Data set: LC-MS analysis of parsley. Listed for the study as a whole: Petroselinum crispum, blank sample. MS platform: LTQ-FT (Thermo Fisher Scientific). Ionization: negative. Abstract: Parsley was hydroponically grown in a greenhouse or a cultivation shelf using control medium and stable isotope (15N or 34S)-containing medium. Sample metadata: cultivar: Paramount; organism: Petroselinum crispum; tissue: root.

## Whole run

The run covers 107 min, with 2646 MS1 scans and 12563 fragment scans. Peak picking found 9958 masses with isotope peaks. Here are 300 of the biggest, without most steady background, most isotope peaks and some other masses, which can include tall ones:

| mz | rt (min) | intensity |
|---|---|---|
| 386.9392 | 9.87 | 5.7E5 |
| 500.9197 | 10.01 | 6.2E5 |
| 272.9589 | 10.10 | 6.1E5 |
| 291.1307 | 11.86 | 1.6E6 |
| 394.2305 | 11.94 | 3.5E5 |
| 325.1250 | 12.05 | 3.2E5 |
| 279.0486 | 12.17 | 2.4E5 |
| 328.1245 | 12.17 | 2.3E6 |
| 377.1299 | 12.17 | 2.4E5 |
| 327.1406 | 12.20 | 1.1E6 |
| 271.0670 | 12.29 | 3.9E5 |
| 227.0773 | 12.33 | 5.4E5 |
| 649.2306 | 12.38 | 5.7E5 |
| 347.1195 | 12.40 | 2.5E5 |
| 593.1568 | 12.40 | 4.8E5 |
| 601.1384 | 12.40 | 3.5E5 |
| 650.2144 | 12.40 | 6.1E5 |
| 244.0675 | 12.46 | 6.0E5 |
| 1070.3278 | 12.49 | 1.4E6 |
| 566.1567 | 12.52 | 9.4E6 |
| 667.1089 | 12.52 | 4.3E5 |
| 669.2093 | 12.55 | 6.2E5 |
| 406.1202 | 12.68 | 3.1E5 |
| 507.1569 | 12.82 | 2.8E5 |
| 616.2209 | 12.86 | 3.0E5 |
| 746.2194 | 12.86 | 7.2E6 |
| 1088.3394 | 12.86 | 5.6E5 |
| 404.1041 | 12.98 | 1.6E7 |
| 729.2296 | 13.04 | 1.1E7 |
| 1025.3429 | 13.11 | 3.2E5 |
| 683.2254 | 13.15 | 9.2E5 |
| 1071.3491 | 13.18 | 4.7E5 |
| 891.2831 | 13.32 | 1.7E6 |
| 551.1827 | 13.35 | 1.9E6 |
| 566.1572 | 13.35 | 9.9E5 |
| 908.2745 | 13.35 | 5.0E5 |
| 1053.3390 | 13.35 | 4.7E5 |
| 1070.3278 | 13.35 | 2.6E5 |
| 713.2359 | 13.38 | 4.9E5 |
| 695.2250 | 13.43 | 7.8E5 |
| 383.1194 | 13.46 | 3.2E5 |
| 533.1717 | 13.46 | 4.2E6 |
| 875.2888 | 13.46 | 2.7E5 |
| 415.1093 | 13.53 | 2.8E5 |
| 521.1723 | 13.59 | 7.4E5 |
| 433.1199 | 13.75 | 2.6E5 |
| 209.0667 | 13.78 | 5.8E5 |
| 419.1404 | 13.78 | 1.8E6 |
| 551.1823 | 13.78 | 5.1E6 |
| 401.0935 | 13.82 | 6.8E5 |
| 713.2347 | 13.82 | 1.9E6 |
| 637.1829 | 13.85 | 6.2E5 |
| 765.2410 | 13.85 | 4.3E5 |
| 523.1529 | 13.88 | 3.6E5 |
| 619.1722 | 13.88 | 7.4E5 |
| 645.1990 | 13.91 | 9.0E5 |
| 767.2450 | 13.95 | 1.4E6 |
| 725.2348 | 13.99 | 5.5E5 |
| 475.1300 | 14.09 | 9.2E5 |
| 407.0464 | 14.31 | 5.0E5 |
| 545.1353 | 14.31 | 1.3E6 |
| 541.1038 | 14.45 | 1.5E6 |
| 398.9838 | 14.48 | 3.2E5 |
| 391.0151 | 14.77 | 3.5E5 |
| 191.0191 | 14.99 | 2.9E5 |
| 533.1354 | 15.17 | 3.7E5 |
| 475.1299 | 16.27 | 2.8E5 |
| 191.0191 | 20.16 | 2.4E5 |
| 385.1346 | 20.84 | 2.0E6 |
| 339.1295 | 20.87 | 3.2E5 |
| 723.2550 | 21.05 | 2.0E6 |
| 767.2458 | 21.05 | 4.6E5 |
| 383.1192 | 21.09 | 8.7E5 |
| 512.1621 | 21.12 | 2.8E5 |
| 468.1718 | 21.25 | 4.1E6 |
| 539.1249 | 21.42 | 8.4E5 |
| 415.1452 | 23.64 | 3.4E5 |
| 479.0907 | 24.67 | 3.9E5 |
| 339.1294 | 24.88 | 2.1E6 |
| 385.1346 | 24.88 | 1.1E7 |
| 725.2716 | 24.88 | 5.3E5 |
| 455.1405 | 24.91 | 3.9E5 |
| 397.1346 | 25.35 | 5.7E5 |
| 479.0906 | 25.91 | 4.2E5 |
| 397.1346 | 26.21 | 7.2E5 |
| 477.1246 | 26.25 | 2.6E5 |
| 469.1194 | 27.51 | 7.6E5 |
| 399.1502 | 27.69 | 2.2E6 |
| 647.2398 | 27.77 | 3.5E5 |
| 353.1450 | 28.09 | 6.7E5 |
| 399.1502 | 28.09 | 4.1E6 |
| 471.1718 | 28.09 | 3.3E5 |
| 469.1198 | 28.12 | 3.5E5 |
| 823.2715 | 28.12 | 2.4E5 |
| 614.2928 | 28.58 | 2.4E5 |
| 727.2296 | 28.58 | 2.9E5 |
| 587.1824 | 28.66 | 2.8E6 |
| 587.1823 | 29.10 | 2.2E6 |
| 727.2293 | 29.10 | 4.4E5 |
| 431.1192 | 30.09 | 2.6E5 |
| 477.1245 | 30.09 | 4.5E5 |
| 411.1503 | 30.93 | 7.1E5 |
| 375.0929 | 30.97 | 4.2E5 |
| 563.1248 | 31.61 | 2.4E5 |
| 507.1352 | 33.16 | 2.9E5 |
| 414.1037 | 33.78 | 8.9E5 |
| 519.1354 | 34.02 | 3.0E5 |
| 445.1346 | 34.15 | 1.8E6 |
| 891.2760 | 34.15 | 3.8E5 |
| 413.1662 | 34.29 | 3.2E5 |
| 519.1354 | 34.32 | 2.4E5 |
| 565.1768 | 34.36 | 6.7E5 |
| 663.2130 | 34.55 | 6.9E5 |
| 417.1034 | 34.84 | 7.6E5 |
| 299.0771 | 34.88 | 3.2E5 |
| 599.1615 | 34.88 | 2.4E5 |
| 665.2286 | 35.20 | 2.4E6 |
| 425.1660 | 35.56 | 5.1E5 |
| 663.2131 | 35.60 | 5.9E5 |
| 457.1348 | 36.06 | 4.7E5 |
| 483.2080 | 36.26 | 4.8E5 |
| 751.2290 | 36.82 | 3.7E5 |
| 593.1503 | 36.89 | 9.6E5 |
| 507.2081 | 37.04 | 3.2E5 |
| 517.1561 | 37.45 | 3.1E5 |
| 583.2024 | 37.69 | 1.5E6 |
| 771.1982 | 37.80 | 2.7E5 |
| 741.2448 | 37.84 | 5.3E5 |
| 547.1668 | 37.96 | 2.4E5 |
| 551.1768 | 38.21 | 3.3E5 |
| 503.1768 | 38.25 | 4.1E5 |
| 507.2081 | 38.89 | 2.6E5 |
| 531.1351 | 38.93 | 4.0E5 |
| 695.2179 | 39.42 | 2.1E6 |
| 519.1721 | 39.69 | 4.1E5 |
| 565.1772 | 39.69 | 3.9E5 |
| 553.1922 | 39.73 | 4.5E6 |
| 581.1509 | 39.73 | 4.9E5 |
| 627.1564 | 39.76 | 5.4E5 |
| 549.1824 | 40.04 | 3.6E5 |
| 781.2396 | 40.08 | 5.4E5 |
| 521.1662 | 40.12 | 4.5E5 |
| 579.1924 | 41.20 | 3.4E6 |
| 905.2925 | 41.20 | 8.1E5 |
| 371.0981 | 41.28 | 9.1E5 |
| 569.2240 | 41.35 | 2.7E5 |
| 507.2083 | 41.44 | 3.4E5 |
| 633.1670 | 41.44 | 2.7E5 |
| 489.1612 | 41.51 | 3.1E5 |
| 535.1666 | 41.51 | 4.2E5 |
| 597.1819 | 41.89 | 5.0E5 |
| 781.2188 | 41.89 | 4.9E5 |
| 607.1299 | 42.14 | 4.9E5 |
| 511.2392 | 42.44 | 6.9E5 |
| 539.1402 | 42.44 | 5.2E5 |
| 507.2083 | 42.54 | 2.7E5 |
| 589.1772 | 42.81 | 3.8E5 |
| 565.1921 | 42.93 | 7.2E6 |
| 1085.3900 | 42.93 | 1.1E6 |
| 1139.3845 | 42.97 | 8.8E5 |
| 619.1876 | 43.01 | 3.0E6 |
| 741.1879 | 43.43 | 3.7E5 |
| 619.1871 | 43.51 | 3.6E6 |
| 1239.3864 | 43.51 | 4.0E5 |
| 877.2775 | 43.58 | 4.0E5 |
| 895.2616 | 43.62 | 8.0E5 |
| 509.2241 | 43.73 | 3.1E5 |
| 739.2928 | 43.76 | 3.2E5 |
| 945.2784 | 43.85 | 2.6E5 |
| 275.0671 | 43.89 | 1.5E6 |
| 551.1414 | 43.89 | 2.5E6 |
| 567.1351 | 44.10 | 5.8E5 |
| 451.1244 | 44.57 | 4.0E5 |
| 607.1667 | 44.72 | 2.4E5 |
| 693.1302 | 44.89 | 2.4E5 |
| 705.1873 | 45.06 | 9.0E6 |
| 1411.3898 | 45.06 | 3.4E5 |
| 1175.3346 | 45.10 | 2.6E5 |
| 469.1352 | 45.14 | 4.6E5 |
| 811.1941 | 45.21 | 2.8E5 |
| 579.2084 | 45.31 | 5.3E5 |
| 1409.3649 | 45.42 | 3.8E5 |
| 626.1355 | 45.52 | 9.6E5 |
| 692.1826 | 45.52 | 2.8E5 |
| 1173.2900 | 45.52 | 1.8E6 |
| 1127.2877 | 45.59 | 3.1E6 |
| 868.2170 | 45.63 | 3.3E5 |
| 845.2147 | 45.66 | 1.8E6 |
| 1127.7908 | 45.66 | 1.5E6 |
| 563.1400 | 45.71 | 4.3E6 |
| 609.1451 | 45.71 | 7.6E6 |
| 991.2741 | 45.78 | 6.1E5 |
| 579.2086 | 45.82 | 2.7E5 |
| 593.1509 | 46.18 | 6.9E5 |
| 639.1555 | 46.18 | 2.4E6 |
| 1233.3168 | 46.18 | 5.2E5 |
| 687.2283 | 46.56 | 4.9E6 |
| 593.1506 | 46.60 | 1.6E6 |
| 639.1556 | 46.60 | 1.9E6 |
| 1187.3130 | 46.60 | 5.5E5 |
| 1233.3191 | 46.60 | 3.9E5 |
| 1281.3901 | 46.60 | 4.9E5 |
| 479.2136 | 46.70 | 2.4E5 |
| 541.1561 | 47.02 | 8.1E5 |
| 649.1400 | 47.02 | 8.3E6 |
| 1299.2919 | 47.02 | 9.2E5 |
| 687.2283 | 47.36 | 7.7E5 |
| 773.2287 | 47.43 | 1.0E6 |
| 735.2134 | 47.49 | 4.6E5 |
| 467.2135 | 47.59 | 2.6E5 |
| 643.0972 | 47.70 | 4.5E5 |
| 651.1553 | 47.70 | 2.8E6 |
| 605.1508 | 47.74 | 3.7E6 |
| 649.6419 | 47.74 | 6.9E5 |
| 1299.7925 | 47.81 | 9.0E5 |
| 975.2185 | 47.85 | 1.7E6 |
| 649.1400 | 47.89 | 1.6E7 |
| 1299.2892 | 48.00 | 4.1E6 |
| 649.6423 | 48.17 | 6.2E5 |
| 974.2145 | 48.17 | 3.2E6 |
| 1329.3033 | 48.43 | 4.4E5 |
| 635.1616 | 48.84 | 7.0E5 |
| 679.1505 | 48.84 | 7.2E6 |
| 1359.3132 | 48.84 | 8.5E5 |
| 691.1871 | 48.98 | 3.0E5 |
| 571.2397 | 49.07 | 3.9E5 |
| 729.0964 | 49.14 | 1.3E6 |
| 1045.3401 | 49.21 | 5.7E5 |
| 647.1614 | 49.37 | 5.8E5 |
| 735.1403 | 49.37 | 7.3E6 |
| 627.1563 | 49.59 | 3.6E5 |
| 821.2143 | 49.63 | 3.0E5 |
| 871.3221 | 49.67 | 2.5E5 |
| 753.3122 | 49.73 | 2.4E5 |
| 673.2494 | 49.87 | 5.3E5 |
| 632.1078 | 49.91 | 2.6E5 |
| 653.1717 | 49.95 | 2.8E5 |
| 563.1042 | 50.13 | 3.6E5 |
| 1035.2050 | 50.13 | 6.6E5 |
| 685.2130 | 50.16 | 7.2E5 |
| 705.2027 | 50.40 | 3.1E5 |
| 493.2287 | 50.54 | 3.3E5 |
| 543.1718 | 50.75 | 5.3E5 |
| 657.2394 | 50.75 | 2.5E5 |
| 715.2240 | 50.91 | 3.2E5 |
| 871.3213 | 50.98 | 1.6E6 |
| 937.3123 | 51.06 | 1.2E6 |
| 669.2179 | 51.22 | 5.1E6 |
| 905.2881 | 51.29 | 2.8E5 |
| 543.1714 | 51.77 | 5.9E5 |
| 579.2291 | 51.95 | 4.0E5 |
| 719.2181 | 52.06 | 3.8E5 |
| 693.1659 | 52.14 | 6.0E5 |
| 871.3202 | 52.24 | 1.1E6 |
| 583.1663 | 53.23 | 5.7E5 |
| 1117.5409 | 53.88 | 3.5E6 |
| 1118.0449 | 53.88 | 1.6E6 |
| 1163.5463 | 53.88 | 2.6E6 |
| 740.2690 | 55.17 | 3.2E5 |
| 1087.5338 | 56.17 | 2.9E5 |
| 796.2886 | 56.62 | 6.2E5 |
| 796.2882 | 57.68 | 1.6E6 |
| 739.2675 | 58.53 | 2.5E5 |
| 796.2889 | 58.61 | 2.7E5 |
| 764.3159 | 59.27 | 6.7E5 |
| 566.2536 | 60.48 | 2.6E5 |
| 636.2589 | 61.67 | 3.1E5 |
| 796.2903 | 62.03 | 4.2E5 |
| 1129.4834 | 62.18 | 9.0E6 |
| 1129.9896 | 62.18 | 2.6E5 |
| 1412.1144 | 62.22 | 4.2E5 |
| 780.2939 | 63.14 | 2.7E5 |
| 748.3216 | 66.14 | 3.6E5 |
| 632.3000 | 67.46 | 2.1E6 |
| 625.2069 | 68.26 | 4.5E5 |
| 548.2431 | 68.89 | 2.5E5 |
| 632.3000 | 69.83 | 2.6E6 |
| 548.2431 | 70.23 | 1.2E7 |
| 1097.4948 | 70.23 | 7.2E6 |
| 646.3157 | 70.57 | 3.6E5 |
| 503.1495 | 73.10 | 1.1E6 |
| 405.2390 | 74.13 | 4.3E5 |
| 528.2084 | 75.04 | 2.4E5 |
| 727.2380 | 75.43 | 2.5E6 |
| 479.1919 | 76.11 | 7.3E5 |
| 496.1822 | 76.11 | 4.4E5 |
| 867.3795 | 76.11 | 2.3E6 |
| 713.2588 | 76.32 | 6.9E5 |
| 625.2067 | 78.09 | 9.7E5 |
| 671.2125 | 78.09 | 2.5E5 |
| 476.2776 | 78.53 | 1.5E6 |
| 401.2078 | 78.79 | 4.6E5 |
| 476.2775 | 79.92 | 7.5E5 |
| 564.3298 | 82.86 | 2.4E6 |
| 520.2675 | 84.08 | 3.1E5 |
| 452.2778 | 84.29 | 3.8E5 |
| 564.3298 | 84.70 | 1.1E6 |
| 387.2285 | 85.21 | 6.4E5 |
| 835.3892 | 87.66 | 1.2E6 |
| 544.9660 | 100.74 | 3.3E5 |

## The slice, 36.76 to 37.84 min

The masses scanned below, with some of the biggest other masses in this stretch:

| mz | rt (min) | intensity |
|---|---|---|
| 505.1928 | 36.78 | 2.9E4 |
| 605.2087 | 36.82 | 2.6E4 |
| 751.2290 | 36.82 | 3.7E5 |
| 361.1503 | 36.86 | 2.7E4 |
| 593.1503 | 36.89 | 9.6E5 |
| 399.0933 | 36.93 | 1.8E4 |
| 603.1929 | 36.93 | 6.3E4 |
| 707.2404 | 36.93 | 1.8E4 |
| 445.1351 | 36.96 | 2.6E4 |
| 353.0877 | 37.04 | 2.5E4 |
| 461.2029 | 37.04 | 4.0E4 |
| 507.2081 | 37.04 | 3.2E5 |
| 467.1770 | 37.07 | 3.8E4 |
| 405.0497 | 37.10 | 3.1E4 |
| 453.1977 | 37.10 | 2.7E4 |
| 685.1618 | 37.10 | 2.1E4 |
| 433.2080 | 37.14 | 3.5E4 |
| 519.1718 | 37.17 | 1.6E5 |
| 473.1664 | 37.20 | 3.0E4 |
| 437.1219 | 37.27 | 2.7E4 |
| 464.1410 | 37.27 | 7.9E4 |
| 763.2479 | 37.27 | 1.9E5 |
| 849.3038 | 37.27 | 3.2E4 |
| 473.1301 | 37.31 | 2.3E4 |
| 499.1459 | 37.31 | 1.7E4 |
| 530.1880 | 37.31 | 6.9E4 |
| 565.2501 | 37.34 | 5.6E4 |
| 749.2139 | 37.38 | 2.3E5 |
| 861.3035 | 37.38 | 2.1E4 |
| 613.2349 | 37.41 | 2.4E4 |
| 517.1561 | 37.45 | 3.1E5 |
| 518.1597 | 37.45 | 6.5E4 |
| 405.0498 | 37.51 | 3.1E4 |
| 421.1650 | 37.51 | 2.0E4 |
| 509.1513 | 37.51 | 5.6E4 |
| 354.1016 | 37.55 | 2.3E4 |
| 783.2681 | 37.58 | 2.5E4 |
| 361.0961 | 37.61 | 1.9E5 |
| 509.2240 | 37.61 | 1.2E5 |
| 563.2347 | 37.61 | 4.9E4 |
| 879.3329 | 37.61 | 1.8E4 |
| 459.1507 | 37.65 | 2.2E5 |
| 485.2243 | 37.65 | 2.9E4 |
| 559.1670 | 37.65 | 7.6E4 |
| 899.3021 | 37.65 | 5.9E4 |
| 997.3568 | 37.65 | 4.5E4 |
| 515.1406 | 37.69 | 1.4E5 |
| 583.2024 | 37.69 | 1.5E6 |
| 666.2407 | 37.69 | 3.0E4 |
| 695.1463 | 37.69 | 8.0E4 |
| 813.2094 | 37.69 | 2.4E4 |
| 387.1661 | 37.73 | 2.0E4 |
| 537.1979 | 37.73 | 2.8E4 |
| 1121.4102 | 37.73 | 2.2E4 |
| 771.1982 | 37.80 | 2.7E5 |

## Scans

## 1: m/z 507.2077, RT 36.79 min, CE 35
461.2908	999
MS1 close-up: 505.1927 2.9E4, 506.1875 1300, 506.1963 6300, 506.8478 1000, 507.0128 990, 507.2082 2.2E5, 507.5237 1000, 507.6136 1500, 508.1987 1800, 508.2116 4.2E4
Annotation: Composition C22H35O13-; not identified further. A better scan would help confirm this. Some main peaks are unassigned, so the spectrum may be mixed.

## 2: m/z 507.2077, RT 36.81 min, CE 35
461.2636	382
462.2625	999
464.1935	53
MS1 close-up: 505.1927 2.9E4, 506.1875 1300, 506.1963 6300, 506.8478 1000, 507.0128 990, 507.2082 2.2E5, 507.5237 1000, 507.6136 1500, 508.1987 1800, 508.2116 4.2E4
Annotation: Composition C22H35O13-; not identified further. A better scan would help confirm this. Some main peaks are unassigned, so the spectrum may be mixed.

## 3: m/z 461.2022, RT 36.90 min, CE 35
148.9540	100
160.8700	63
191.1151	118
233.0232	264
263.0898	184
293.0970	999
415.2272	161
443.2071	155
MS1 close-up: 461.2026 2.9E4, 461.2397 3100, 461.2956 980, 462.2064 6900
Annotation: Ranked ion formulas (unconfirmed): C23H30FN4O3S- 0.26.

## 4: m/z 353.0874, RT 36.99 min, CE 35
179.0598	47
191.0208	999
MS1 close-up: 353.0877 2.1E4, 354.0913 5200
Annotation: [M-H]- of C16H18O9, probably Chlorogenic Acid, O=C(C=Cc1ccc(O)c(O)c1)OC1CC(O)(C(=O)O)CC(O)C1O. (p = 0.84). Class: Organooxygen compounds. A better scan would help confirm this.
Annotated peaks:
- m/z 191.0208 C6H7O7-
Chance of each structure for C16H18O9 [M-H]-:
- Chlorogenic Acid, O=C(C=Cc1ccc(O)c(O)c1)OC1CC(O)(C(=O)O)CC(O)C1O 0.84
- other 0.16

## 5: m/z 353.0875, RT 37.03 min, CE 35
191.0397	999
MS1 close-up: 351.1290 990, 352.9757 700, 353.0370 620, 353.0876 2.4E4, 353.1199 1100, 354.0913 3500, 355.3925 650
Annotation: Composition C16H17O9-; not identified further. A better scan would help confirm this.

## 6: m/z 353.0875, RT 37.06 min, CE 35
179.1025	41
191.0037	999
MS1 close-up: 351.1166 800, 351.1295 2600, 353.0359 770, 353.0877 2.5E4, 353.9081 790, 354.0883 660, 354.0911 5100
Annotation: Best ion formula, uncertain: C16H17O9-. Another ion of the same compound would help confirm this. Some main peaks are unassigned, so the spectrum may be mixed.

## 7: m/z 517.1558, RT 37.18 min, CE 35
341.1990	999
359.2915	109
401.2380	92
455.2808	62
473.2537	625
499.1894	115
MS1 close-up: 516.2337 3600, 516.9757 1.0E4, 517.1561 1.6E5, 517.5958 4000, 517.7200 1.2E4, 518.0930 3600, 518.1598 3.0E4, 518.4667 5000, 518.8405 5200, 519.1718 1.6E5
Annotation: Best ion formula, uncertain: C22H29O14-. A better scan would help confirm this.

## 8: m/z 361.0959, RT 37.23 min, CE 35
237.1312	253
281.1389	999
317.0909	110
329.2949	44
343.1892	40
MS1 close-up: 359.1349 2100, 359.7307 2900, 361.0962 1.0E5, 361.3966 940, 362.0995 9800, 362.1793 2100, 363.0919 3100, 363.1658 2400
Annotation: Neutral losses: SO3 to 281.1389. Ranked ion formulas (unconfirmed): C15H21O8S- 0.40.

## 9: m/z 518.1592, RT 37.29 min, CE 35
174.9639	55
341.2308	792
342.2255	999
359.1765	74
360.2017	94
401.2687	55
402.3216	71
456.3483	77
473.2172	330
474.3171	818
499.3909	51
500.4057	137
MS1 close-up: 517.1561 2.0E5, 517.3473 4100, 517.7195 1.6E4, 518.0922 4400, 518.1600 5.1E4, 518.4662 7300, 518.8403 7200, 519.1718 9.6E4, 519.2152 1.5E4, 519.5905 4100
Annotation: Best ion formula, uncertain: C22H29O14-. The selected precursor is its M+1 isotope peak.

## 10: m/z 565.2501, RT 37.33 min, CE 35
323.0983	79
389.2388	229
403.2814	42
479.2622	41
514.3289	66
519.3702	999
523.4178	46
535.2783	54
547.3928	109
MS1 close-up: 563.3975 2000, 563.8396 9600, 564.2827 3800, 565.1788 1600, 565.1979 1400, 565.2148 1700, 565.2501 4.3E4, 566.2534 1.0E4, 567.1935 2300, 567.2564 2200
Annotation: Best ion formula, uncertain: C25H41O14-. Some main peaks are unassigned, so the spectrum may be mixed.

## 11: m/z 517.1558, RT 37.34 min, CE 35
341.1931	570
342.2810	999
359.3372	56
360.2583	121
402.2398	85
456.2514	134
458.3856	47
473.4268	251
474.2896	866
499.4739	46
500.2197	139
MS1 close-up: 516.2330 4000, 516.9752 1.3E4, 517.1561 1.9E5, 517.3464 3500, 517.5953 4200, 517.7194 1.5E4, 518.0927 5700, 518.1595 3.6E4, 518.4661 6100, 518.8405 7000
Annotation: Best ion formula, uncertain: C22H29O14-. A better scan would help confirm this. Some main peaks are unassigned, so the spectrum may be mixed.

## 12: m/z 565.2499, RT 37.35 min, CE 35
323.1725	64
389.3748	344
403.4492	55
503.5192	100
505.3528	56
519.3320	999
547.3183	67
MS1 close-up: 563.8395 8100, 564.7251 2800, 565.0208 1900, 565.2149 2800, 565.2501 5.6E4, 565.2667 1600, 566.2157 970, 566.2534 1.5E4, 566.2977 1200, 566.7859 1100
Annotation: Best ion formula, uncertain: C25H41O14-. Some main peaks are unassigned, so the spectrum may be mixed.

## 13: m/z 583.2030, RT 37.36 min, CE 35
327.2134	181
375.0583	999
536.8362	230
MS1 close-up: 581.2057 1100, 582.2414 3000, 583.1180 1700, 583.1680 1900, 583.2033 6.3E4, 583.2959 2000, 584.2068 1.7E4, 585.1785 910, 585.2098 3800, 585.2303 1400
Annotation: Best ion formula, uncertain: C27H35O14-. (p = 0.66).
Annotated peaks:
- m/z 375.0583 C14H15O12-

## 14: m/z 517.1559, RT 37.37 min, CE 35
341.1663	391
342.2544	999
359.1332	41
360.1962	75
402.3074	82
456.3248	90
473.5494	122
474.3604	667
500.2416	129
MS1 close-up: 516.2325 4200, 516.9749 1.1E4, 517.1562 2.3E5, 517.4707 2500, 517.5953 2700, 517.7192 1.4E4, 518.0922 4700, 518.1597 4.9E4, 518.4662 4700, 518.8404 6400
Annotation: Best ion formula, uncertain: C22H29O14-. A better scan would help confirm this. Some main peaks are unassigned, so the spectrum may be mixed.

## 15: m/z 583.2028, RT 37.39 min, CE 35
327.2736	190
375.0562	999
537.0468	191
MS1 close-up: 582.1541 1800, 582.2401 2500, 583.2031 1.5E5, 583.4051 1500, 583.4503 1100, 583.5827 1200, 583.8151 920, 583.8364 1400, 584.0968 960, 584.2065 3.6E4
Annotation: Best ion formula, uncertain: C27H35O14-. A better scan would help confirm this. (p = 0.77).
Annotated peaks:
- m/z 375.0562 C14H15O12-

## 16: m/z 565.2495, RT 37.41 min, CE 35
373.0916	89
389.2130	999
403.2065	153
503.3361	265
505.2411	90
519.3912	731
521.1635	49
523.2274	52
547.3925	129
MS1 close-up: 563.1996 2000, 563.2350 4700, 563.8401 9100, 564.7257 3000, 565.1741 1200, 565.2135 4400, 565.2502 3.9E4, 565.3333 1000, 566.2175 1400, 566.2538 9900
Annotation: Best ion formula, uncertain: C25H41O14-. Some main peaks are unassigned, so the spectrum may be mixed.

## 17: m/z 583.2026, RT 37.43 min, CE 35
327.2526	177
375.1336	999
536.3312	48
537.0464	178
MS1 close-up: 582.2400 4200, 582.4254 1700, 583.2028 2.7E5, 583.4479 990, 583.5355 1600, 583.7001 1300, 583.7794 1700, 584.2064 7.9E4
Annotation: Best ion formula, uncertain: C27H35O14-. A better scan would help confirm this. Some main peaks are unassigned, so the spectrum may be mixed.

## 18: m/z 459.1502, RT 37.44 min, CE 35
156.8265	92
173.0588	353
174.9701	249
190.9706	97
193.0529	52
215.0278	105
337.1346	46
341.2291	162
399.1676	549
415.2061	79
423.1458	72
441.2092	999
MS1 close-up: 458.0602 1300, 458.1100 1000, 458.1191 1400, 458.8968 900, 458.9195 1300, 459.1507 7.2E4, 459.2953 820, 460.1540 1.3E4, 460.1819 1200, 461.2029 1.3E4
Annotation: Composition C20H27O12-; not identified further. A better scan would help confirm this. Some main peaks are unassigned, so the spectrum may be mixed.

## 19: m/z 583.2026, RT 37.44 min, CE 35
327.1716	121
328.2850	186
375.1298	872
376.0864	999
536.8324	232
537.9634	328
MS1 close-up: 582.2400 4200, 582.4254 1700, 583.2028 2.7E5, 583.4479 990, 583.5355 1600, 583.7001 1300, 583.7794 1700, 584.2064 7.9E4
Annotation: Best ion formula, uncertain: C27H35O14-. (p = 0.79).
Annotated peaks:
- m/z 375.1298 C16H23O10-

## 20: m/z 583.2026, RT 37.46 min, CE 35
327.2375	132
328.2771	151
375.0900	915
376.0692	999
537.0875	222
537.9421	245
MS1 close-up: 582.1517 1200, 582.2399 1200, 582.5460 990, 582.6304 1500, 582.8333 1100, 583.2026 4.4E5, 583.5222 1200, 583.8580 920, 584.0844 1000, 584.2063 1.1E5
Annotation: Composition C27H35O14-; not identified further. A better scan would help confirm this. Some main peaks are unassigned, so the spectrum may be mixed.

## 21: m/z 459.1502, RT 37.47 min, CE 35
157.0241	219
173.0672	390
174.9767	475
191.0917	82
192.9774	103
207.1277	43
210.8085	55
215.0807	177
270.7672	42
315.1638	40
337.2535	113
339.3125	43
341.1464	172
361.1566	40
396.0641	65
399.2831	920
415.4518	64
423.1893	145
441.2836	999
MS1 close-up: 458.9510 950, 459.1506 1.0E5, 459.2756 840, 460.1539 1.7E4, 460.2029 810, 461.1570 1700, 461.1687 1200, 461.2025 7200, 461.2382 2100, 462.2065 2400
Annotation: Composition C20H27O12-; not identified further. A better scan would help confirm this. Some main peaks are unassigned, so the spectrum may be mixed.

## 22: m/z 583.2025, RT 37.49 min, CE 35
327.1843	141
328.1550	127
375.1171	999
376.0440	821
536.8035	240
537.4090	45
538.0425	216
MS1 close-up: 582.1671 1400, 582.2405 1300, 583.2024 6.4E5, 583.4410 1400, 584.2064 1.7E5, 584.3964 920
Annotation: Composition C27H35O14-; not identified further. A better scan would help confirm this.

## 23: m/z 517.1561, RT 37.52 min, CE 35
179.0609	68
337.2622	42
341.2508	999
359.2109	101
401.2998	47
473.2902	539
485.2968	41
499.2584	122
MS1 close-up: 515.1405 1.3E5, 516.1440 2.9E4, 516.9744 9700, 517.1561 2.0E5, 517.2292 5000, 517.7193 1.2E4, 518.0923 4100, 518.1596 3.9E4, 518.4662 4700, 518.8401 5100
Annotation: Best ion formula, uncertain: C22H29O14-. A better scan would help confirm this. Some main peaks are unassigned, so the spectrum may be mixed.

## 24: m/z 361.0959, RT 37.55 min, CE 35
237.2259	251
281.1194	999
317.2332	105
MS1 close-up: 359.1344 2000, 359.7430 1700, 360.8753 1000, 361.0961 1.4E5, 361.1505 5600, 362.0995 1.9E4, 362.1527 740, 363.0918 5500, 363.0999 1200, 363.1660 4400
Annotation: Ranked ion formulas (unconfirmed): C18H18ClN2O4- 0.10.

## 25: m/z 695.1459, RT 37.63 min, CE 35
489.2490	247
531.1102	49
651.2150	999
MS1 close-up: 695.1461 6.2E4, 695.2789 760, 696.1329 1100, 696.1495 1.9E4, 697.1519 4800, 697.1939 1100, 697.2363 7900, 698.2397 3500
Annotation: Composition C30H31O19-; not identified further. A better scan would help confirm this. Some main peaks are unassigned, so the spectrum may be mixed.

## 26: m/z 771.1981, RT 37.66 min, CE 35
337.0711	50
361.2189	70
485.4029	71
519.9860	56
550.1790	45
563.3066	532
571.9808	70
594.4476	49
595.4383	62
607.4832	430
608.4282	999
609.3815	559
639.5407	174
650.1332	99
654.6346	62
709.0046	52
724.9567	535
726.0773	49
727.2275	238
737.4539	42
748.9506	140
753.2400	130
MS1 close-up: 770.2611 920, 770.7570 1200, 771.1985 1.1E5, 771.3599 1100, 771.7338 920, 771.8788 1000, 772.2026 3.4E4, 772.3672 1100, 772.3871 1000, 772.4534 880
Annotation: Best ion formula, uncertain: C33H39O21-. Some main peaks are unassigned, so the spectrum may be mixed.

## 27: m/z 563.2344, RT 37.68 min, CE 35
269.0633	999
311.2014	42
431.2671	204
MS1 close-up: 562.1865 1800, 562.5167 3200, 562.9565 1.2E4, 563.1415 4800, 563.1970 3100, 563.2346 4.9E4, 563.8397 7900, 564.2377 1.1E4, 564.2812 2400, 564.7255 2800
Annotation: Best ion formula, uncertain: C25H39O14-. A better scan would help confirm this.

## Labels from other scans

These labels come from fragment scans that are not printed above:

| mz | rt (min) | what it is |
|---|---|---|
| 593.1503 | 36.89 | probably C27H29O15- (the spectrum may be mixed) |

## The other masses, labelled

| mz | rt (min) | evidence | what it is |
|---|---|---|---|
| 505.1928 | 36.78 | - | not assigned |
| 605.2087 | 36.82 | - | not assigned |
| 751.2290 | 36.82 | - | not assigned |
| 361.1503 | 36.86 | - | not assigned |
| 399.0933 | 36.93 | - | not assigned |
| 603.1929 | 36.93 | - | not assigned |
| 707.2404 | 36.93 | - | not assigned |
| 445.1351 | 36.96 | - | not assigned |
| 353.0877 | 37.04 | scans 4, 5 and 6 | likely Chlorogenic Acid, C16H18O9 [M-H]- |
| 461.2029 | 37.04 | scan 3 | not assigned |
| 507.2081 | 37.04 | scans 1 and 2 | probably C22H35O13- (the spectrum may be mixed) |
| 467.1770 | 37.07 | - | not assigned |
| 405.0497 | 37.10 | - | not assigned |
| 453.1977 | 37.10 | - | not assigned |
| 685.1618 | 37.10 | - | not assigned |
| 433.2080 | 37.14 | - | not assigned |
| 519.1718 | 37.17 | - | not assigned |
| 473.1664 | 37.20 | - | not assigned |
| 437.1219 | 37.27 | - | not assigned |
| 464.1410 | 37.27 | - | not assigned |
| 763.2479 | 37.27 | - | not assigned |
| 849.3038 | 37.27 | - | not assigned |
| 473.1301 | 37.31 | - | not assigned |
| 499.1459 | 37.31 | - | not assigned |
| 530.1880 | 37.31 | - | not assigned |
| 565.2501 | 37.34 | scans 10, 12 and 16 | tentatively C25H41O14- (the spectrum may be mixed) |
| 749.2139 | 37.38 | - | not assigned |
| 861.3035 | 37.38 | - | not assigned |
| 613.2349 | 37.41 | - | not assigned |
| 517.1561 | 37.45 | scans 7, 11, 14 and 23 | tentatively C22H29O14- |
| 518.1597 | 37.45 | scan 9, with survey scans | probably an isotope peak of 517.1561 |
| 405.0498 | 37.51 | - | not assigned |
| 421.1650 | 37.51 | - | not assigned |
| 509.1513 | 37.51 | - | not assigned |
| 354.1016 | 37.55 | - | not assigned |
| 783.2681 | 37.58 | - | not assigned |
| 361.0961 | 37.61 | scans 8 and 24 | not assigned |
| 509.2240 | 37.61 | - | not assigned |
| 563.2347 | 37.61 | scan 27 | tentatively C25H39O14- |
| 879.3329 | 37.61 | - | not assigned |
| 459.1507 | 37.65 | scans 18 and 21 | probably C20H27O12- (the spectrum may be mixed) |
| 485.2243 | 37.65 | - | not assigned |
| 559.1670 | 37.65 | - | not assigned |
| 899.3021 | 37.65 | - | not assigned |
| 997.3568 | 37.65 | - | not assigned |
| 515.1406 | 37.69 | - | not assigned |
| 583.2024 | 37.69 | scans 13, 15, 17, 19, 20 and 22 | tentatively C27H35O14- |
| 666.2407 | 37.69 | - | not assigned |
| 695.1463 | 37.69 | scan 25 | probably C30H31O19- (the spectrum may be mixed) |
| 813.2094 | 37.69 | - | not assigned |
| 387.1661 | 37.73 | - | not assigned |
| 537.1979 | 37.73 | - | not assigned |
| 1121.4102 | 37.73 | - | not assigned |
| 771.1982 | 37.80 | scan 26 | tentatively C33H39O21- (the spectrum may be mixed) |